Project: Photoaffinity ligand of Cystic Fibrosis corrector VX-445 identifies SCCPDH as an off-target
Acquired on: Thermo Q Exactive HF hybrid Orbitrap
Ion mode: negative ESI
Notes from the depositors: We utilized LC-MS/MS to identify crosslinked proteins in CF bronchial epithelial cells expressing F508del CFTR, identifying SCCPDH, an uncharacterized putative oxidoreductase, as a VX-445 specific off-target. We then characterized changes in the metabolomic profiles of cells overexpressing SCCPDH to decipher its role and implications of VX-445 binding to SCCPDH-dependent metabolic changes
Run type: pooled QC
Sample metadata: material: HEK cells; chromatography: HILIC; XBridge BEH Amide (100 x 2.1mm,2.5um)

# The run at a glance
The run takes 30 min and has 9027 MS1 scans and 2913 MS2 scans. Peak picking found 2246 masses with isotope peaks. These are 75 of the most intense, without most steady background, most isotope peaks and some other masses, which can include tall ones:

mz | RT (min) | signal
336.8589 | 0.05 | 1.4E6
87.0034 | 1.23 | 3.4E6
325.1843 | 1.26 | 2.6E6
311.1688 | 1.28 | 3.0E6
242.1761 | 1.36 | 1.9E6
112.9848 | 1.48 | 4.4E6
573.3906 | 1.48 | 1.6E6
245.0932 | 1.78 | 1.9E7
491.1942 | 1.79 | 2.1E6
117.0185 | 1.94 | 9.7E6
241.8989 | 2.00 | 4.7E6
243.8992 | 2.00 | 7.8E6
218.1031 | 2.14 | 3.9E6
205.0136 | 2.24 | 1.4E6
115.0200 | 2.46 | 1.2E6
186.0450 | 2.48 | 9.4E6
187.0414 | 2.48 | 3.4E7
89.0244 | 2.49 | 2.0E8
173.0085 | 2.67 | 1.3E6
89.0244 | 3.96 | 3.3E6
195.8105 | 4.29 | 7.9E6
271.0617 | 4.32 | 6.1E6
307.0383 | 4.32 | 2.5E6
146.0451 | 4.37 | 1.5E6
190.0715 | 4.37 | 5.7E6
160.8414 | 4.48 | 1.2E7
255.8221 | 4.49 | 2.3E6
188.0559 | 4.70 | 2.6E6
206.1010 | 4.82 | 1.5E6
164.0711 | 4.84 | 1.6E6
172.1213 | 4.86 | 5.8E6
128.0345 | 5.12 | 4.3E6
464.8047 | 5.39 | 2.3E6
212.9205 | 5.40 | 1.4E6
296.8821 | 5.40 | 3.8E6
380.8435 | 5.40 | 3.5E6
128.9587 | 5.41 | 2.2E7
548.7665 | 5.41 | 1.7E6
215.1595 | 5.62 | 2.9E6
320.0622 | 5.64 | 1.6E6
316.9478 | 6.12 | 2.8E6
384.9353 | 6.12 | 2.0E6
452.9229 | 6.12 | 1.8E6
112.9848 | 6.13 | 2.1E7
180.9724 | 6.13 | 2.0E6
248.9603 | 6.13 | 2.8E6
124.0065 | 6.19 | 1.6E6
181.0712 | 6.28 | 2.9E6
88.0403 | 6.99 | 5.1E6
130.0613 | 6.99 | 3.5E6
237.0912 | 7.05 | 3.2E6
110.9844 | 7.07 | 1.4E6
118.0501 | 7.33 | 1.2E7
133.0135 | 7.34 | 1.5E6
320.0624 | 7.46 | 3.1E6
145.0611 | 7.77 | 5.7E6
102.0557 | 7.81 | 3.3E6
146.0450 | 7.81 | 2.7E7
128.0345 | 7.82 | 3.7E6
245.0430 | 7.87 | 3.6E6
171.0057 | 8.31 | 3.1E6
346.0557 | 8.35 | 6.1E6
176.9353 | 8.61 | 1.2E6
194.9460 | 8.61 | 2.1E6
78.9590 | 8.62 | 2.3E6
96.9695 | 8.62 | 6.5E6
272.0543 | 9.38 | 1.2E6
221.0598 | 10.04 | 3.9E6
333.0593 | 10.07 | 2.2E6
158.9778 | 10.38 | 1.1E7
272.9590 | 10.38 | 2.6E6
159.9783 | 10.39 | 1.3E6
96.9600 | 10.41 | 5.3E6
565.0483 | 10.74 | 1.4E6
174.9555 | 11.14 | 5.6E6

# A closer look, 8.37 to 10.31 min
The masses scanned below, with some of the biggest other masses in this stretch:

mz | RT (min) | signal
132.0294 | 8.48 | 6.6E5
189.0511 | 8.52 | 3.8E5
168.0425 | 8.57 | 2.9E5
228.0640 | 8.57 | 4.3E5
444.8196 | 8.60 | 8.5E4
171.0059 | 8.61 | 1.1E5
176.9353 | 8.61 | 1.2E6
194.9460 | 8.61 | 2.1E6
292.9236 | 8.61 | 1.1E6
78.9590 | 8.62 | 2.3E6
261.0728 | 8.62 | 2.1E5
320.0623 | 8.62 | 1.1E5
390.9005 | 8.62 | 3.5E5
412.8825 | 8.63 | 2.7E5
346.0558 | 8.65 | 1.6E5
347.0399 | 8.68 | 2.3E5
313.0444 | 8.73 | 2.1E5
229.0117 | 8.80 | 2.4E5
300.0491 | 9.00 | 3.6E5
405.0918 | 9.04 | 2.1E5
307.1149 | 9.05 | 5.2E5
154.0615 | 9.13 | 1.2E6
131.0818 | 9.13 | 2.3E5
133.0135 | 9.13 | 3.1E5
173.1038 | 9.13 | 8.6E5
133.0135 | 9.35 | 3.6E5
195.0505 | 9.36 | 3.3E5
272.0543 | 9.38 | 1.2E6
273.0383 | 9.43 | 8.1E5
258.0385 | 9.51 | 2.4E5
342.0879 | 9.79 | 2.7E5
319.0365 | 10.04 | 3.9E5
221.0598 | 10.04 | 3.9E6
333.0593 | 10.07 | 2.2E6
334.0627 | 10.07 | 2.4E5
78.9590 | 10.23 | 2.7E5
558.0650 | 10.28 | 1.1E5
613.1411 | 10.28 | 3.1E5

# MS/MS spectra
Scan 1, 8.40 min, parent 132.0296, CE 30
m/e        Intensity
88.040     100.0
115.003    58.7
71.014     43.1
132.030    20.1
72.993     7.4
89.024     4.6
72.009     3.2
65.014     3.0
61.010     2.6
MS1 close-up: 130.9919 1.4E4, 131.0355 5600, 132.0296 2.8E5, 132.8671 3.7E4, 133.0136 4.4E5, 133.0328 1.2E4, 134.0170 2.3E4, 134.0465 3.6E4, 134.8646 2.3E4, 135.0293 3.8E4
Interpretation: C4H7NO4, seen as [M-H]-; assigned to Aspartic acid, NC(CC(=O)O)C(=O)O. Confidence 0.94. Likely class: Carboxylic acids and derivatives.
Chance of each structure for C4H7NO4 [M-H]-: Aspartic acid, NC(CC(=O)O)C(=O)O (0.94) | other (0.06)
Assigned peaks: 71.014 = C3H3O2- (loss of CH3NO2) | 72.993 = C2HO3- (loss of C2H5NO) | 88.040 = C3H6NO2- (loss of CO2) | 89.024 = C3H5O3- (loss of HNCO) | 115.003 = C4H3O4- (loss of NH3) | 132.030 = C4H6NO4- precursor

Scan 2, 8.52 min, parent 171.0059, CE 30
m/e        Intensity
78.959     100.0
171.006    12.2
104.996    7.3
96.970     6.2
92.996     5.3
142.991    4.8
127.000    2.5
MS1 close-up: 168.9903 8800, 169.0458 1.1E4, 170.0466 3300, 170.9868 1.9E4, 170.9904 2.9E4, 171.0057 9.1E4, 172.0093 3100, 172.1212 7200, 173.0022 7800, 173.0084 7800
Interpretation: C3H8O6P-; most likely C3H9O6P as [M-H]-. No structure assigned. Confidence 1.00.
Chance of each structure for C3H9O6P [M-H]-: Glycerol 3-phosphate, O=P(O)(O)OCC(O)CO (0.46) | Glycerol 2-phosphate, O=P(O)(O)OC(CO)CO (0.12) | 1,1-dihydroxypropan-2-yl dihydrogen phosphate, CC(OP(=O)(O)O)C(O)O (0.04) | other (0.38)
Assigned peaks: 78.959 = O3P- (loss of C3H8O3) | 96.970 = H2O4P- (loss of C3H6O2) | 171.006 = C3H8O6P- precursor

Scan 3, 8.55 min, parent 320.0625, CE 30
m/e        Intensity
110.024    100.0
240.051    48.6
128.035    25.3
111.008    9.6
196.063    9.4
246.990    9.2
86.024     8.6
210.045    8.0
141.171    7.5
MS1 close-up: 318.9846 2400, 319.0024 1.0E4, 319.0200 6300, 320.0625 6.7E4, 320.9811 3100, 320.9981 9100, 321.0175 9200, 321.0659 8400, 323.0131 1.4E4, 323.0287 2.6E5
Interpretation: C11H14NO10-; most likely C11H15NO10 as [M-H]-. No structure assigned. Confidence 0.98.
Chance of each structure for C11H15NO10 [M-H]-: O=C(O)CCC(NC(=O)CC(O)(CC(=O)O)C(=O)O)C(=O)O (0.47) | O=C(O)CCC(NC(=O)C(O)(CC(=O)O)CC(=O)O)C(=O)O (0.30) | other (0.23)
Assigned peaks: 86.024 = C3H4NO2- | 110.024 = C5H4NO2- | 111.008 = C5H3O3- | 128.035 = C5H6NO3- | 196.063 = C9H10NO4- | 240.051 = C10H10NO6- (loss of CH4O4)

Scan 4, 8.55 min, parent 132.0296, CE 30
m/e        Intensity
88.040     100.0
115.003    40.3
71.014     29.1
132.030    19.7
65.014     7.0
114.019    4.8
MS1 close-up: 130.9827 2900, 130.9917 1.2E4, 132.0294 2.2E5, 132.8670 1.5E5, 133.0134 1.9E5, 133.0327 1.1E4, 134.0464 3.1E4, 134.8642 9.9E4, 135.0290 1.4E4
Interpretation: Composition C4H6NO4-; not identified further. Confidence 0.92.
Assigned peaks: 71.014 = C3H3O2- (loss of CH3NO2) | 88.040 = C3H6NO2- (loss of CO2) | 114.019 = C4H4NO3- (loss of H2O) | 115.003 = C4H3O4- (loss of NH3) | 132.030 = C4H6NO4- precursor

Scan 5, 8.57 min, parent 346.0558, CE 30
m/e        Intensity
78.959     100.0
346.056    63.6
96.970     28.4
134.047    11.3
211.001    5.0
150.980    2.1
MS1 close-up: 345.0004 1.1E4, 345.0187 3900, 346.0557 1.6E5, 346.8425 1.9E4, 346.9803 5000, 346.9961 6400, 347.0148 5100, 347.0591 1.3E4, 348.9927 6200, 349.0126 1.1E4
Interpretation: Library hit: adenosine 5'-monophosphate; C10H14N5O7P; [M-H]-; O(CC1OC(n2cnc3c(N)ncnc32)C(O)C1O)P(=O)(O)O. Ambiguous: 3'-AMP (Nc1ncnc2c1ncn2C1OC(CO)C(OP(=O)(O)O)C1O) fits too.
Assigned peaks: 78.959 = O3P- | 96.970 = H2O4P- | 346.056 = C10H13N5O7P- precursor

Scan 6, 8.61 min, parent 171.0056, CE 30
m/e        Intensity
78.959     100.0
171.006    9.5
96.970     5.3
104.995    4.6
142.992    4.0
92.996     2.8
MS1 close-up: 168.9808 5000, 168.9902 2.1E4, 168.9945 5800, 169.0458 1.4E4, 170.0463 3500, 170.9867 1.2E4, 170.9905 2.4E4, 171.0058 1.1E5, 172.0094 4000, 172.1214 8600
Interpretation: C3H8O6P-; most likely C3H9O6P as [M-H]-. No structure assigned. Confidence 0.99.
Chance of each structure for C3H9O6P [M-H]-: Glycerol 3-phosphate, O=P(O)(O)OCC(O)CO (0.48) | Glycerol 2-phosphate, O=P(O)(O)OC(CO)CO (0.14) | 1,1-dihydroxypropan-2-yl dihydrogen phosphate, CC(OP(=O)(O)O)C(O)O (0.05) | other (0.33)
Assigned peaks: 78.959 = O3P- (loss of C3H8O3) | 96.970 = H2O4P- (loss of C3H6O2) | 171.006 = C3H8O6P- precursor

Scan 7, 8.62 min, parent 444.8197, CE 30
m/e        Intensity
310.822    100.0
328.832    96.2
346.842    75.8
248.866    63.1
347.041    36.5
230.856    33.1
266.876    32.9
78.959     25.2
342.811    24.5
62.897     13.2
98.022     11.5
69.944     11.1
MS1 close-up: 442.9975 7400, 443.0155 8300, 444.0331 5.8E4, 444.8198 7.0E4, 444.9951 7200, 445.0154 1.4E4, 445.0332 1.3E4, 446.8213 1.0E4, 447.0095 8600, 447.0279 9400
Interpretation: Likely inorganic or metal-containing ion. Confidence 0.80.

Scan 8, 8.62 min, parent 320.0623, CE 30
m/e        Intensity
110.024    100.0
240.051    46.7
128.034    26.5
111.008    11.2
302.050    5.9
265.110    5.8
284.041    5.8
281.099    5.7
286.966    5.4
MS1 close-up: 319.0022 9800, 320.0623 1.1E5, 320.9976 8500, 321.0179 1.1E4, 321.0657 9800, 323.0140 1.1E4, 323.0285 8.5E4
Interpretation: C11H14NO10-; most likely C11H15NO10 as [M-H]-. No structure assigned. Confidence 0.99. Likely class: Carboxylic acids and derivatives.
Chance of each structure for C11H15NO10 [M-H]-: O=C(O)CCC(NC(=O)CC(O)(CC(=O)O)C(=O)O)C(=O)O (0.47) | O=C(O)CCC(NC(=O)C(O)(CC(=O)O)CC(=O)O)C(=O)O (0.30) | other (0.23)
Assigned peaks: 110.024 = C5H4NO2- | 111.008 = C5H3O3- | 128.034 = C5H6NO3- | 240.051 = C10H10NO6- (loss of CH4O4) | 284.041 = C11H10NO8- (loss of 2 H2O) | 302.050 = C11H12NO9- (loss of H2O)

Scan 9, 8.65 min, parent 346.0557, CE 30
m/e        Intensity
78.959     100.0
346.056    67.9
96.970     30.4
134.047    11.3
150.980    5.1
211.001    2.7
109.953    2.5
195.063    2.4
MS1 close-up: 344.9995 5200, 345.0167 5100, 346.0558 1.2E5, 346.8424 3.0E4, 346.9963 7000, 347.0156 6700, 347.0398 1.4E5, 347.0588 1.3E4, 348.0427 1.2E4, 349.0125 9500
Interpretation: adenosine 5'-monophosphate, C10H14N5O7P, [M-H]-, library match (level 2). SMILES Nc1ncnc2c1ncn2C1OC(COP(=O)(O)O)C(O)C1O Ambiguous: 3'-AMP (Nc1ncnc2c1ncn2C1OC(CO)C(OP(=O)(O)O)C1O) fits too.
Assigned peaks: 78.959 = O3P- | 96.970 = H2O4P- | 346.056 = C10H13N5O7P- precursor

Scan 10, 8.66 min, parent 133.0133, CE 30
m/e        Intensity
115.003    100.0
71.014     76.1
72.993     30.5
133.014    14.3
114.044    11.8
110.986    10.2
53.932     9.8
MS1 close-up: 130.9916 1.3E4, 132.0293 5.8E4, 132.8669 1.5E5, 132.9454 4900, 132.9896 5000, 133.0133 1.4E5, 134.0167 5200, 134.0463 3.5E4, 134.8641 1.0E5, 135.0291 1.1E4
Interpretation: Composition C4H5O5-; not identified further. Confidence 0.92.
Assigned peaks: 71.014 = C3H3O2- (loss of CH2O3) | 72.993 = C2HO3- (loss of C2H4O2) | 115.003 = C4H3O4- (loss of H2O) | 133.014 = C4H5O5- precursor

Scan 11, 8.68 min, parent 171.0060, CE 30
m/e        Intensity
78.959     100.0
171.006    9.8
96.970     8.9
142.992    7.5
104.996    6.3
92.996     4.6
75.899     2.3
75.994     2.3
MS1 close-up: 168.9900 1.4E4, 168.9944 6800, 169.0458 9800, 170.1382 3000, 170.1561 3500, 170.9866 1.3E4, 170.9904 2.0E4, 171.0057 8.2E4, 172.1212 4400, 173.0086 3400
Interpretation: C3H8O6P-; most likely C3H9O6P as [M-H]-. No structure assigned. Confidence 0.99.
Assigned peaks: 78.959 = O3P- (loss of C3H8O3) | 96.970 = H2O4P- (loss of C3H6O2) | 171.006 = C3H8O6P- precursor

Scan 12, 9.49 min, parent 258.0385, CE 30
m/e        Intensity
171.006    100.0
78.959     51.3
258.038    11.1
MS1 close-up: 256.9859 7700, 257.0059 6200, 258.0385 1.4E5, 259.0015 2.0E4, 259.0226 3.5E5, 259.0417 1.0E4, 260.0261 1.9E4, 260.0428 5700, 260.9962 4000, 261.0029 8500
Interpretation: Tentatively glycero-3-phosphoserine, NC(COP(=O)(O)OCC(O)CO)C(=O)O (C6H14NO8P, [M-H]-). Confidence 0.64.
Chance of each structure for C6H14NO8P [M-H]-: glycero-3-phosphoserine, NC(COP(=O)(O)OCC(O)CO)C(=O)O (0.64) | NC(COP(=O)(O)OC(CO)CO)C(=O)O (0.05) | other (0.31)
Assigned peaks: 78.959 = O3P- | 171.006 = C3H8O6P- (loss of C3H5NO2) | 258.038 = C6H13NO8P- precursor

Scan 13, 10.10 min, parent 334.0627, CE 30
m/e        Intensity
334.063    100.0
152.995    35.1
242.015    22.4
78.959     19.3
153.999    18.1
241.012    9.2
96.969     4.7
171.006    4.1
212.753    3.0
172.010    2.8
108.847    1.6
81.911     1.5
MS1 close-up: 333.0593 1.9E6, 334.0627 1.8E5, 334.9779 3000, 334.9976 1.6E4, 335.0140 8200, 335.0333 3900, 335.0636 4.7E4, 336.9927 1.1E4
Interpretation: C9H18O11P-; most likely C9H19O11P as [M-H]-. No structure assigned. What was isolated is the M+1 isotope of that ion. Confidence 0.93.

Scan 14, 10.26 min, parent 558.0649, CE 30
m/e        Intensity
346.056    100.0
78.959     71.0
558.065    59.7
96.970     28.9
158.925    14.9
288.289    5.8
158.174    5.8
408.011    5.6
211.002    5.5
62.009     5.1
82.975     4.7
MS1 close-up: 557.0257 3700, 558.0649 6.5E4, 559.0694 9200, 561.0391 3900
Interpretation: Tentatively Adenosine 5'-diphosphoribose, Nc1ncnc2c1ncn2C1OC(COP(=O)(O)OP(=O)(O)OCC2OC(O)C(O)C2O)C(O)C1O or a related isomer (C15H23N5O14P2, [M-H]-). Confidence 0.54.
Assigned peaks: 78.959 = O3P- | 96.970 = H2O4P- | 558.065 = C15H22N5O14P2- precursor

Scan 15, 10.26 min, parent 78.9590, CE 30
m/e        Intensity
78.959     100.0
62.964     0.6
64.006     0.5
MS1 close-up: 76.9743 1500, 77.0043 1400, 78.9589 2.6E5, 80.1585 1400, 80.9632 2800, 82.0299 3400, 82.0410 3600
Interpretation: Composition O3P-; not identified further. May be an in-source fragment.

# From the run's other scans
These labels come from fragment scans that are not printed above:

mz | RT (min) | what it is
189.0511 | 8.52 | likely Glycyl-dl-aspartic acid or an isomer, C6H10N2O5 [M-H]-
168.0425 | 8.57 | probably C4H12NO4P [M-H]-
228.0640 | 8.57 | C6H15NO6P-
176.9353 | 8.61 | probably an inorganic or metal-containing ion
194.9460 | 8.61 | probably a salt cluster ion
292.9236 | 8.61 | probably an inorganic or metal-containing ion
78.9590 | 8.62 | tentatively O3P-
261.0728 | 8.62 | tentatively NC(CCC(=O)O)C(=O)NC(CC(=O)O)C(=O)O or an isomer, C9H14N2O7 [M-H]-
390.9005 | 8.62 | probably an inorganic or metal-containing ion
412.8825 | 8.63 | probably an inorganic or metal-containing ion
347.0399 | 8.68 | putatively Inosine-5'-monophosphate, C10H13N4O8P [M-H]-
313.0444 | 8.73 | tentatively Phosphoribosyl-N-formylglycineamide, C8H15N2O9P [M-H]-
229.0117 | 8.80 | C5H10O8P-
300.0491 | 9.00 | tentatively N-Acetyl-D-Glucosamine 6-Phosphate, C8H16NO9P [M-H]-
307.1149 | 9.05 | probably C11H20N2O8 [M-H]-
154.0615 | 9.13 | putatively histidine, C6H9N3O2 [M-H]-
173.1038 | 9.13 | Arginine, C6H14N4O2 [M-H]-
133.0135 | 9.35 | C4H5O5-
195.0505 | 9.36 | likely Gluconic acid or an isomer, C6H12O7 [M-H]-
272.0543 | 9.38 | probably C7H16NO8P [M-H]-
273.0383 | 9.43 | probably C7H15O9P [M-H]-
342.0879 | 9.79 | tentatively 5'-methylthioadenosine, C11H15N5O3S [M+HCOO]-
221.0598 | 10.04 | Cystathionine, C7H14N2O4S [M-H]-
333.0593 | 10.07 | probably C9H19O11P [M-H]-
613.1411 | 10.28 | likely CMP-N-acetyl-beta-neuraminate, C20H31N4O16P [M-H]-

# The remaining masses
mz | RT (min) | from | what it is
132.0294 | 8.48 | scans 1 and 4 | Aspartic acid, C4H7NO4 [M-H]-
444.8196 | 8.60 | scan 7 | probably an inorganic or metal-containing ion
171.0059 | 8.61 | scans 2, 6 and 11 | probably C3H9O6P [M-H]-
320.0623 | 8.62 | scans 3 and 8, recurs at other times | probably C11H15NO10 [M-H]- (perhaps background, or a peak's tail)
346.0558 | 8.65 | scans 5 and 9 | putatively adenosine 5'-monophosphate or an isomer, C10H14N5O7P [M-H]-
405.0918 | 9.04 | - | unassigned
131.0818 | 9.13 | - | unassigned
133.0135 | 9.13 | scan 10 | C4H5O5-
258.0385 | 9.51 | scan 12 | tentatively glycero-3-phosphoserine, C6H14NO8P [M-H]-
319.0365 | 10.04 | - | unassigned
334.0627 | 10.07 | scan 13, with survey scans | probably an isotope peak of 333.0593
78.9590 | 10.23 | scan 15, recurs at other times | probably O3P- (perhaps background, or a peak's tail)
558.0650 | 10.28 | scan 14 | tentatively Adenosine 5'-diphosphoribose or an isomer, C15H23N5O14P2 [M-H]-